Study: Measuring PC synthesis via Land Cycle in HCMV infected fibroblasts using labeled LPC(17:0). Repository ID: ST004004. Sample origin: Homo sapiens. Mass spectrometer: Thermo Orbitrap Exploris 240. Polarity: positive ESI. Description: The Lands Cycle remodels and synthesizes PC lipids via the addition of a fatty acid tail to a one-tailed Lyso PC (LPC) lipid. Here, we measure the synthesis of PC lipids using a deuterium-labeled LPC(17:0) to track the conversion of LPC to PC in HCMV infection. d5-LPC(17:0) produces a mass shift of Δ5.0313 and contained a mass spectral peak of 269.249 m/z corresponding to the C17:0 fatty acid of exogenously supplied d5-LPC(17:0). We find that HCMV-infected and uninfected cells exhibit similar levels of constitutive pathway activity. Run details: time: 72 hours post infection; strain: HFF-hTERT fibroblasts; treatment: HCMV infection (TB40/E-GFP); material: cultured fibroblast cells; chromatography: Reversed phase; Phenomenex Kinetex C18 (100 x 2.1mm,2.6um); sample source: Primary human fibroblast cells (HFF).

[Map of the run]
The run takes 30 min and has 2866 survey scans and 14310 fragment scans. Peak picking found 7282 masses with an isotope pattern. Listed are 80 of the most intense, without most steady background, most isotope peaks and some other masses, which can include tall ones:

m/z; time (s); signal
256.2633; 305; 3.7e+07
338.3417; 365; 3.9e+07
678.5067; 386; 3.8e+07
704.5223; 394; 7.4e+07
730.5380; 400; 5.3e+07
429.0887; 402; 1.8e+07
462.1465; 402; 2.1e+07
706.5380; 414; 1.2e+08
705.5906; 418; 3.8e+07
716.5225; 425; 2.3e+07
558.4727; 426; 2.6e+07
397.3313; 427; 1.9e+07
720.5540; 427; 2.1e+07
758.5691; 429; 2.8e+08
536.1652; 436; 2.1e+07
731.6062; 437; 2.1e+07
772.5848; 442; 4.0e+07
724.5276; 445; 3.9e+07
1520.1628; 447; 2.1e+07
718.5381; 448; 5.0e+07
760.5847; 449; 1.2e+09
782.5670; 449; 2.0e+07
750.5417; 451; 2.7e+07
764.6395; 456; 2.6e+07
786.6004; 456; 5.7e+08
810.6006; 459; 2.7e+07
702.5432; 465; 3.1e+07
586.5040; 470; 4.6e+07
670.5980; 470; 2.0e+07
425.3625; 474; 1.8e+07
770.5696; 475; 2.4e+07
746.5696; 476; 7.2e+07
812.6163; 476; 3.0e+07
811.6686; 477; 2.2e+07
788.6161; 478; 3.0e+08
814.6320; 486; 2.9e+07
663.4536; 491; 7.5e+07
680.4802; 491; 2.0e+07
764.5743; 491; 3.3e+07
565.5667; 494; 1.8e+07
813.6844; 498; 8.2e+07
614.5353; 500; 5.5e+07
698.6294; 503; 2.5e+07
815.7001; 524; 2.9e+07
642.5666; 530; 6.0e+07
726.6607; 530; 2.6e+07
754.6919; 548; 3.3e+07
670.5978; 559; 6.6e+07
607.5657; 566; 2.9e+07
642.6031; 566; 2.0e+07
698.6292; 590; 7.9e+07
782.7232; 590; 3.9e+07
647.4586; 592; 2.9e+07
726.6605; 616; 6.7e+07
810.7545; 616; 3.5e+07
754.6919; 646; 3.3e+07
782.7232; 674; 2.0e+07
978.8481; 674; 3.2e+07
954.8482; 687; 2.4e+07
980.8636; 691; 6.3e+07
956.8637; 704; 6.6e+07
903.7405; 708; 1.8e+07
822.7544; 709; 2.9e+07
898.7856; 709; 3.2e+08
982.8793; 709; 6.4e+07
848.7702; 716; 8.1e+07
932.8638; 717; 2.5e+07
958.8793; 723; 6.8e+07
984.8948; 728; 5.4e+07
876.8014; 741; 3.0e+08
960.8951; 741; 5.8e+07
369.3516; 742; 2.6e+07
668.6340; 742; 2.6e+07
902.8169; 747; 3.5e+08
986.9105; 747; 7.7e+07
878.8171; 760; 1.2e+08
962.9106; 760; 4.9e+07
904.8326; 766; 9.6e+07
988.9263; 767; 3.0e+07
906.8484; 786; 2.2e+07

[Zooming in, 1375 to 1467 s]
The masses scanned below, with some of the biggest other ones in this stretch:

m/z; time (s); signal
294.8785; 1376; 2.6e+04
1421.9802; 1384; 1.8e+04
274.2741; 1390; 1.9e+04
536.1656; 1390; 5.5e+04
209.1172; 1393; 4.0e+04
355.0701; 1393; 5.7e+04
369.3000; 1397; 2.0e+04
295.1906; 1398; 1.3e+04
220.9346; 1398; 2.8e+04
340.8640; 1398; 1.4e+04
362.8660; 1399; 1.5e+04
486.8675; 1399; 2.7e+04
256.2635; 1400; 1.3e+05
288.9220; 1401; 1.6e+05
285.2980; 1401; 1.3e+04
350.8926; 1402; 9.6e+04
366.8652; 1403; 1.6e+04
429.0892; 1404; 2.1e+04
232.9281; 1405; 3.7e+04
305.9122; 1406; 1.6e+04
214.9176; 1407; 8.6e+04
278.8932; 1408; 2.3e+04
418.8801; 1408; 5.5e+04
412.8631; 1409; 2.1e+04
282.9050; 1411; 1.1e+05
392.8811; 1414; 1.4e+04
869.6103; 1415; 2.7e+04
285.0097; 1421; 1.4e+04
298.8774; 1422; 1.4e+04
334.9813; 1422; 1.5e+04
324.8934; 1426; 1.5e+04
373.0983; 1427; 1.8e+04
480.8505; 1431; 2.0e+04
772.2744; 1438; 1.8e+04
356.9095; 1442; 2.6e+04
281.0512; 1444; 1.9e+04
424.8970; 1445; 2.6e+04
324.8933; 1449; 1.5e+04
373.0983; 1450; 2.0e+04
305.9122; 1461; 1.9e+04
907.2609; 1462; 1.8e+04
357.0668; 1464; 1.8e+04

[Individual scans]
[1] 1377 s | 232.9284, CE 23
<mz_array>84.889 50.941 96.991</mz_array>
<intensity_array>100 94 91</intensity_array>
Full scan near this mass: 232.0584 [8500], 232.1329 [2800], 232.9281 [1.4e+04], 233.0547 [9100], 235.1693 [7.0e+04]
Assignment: Ion formula probably C5H3ClNaO5S+. This ion alone may not settle the call.

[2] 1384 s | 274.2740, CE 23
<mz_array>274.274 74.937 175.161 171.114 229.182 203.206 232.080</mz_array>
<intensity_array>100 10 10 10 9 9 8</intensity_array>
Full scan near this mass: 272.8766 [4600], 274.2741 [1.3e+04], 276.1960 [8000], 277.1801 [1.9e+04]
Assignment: Ion formula probably C16H36NO2+.

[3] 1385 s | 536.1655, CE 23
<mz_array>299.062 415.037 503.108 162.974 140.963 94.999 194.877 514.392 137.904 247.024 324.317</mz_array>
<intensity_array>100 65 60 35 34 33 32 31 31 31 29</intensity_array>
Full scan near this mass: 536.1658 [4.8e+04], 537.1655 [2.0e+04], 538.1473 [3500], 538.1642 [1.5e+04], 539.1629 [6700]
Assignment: Reads as siloxane background ion. This scan alone may not settle the call. Estimated probability 0.93.

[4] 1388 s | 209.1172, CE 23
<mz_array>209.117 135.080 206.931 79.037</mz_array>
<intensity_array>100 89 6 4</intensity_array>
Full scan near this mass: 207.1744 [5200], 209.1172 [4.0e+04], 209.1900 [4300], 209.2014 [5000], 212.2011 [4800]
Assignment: Likely formula C12H16O3 ([M+H]+, ion C12H17O3+). Estimated probability 0.71.
Assigned peaks: 209.117: precursor; 135.080: C9H11O+ (C3H6O2 lost)

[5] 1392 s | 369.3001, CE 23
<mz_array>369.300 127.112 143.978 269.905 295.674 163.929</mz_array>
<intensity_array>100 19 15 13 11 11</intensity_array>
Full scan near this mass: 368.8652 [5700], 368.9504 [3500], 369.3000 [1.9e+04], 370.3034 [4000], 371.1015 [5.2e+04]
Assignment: Ion formula probably C22H41O4+.

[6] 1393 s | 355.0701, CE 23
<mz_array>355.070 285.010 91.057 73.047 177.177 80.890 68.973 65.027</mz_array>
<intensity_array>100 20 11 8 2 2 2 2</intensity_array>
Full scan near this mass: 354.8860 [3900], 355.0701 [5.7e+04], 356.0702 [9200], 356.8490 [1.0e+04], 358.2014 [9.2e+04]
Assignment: Reads as siloxane background ion. Estimated probability 0.95.

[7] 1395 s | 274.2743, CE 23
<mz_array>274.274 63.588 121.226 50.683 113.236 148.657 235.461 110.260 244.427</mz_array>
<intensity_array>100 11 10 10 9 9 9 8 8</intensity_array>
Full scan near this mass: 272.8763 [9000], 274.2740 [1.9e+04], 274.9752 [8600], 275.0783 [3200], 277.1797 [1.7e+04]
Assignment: Ion formula probably C16H36NO2+. This scan alone may not settle the call.

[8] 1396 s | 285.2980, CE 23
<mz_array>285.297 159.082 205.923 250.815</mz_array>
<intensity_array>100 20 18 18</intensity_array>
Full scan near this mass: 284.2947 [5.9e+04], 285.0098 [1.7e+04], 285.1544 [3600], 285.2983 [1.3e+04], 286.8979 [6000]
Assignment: Ion formula probably C18H38NO+. What was isolated is the M+1 isotope of that ion. The spectrum may be mixed.

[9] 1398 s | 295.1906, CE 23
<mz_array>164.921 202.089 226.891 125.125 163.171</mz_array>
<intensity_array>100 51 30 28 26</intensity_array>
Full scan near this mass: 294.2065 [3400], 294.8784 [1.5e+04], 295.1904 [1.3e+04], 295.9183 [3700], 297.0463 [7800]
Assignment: Ion formula probably C17H27O4+. This ion alone may not settle the call. Much of the strong signal is not assigned to this ion. The spectrum may be mixed.

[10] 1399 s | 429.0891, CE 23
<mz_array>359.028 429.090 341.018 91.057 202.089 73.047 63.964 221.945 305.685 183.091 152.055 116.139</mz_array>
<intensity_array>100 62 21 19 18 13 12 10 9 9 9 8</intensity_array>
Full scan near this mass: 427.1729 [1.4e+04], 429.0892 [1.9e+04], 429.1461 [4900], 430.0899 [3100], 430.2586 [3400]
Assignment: Reads as siloxane background ion. Estimated probability 0.95.

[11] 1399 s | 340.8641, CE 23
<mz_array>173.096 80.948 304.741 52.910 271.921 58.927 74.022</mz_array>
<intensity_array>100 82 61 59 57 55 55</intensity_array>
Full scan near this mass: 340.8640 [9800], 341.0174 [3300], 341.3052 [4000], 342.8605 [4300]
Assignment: Reads as inorganic or metal-containing ion. Estimated probability 0.65.

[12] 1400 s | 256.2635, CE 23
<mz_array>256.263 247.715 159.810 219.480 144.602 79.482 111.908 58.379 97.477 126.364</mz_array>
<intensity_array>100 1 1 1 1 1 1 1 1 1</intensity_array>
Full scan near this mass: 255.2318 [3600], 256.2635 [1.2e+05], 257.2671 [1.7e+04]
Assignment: Ion formula probably C16H34NO+. This scan alone may not settle the call.

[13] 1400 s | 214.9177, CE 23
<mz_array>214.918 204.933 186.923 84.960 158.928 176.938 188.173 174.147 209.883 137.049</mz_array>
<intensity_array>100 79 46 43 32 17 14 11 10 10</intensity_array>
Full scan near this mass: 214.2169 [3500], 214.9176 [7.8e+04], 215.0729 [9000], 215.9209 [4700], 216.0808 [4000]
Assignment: Reads as inorganic or metal-containing ion. Estimated probability 0.80.

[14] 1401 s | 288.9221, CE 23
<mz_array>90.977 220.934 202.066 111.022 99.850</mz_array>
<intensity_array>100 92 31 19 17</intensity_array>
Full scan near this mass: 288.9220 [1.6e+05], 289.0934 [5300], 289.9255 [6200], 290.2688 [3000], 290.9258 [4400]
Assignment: Reads as inorganic or metal-containing ion. Estimated probability 0.65.

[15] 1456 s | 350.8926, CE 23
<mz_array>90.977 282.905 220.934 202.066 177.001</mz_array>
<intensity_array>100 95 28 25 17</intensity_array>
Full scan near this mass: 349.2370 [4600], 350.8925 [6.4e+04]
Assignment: Reads as inorganic or metal-containing ion. Estimated probability 0.65.

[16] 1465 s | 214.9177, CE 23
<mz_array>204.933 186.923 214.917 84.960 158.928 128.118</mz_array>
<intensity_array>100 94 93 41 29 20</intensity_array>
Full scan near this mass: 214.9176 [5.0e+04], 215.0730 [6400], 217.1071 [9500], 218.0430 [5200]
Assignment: Reads as inorganic or metal-containing ion. Estimated probability 0.80.

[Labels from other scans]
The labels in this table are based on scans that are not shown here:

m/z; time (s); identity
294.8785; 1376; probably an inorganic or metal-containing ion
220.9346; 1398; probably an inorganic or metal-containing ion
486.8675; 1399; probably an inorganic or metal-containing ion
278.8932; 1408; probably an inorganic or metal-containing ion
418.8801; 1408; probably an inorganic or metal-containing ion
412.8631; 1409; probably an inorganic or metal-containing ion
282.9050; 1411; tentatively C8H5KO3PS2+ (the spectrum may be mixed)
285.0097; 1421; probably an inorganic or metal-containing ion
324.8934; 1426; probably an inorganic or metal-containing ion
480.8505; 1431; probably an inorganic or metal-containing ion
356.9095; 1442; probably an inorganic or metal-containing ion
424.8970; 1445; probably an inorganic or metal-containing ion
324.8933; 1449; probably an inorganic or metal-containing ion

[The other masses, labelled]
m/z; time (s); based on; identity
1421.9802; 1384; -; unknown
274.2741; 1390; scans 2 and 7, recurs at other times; tentatively C16H36NO2+ (perhaps background, or a peak's tail)
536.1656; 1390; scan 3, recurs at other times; probably a siloxane background ion (perhaps background, or a peak's tail)
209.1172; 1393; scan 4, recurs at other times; probably C12H16O3 [M+H]+ (perhaps background, or a peak's tail)
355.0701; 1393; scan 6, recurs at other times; probably a siloxane background ion (perhaps background, or a peak's tail)
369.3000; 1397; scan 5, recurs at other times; tentatively C22H41O4+ (perhaps background, or a peak's tail)
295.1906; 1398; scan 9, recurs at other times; tentatively C17H27O4+ (the spectrum may be mixed) (perhaps background, or a peak's tail)
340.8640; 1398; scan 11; probably an inorganic or metal-containing ion
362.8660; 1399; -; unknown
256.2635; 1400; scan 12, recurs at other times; tentatively C16H34NO+ (perhaps background, or a peak's tail)
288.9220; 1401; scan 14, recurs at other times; probably an inorganic or metal-containing ion (perhaps background, or a peak's tail)
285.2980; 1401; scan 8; perhaps an isotope peak of C18H38NO+
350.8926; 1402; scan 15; probably an inorganic or metal-containing ion
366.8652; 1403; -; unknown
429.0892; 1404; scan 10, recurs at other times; probably a siloxane background ion (perhaps background, or a peak's tail)
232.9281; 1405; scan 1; tentatively C5H3ClNaO5S+
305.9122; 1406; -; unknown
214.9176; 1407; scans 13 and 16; probably an inorganic or metal-containing ion
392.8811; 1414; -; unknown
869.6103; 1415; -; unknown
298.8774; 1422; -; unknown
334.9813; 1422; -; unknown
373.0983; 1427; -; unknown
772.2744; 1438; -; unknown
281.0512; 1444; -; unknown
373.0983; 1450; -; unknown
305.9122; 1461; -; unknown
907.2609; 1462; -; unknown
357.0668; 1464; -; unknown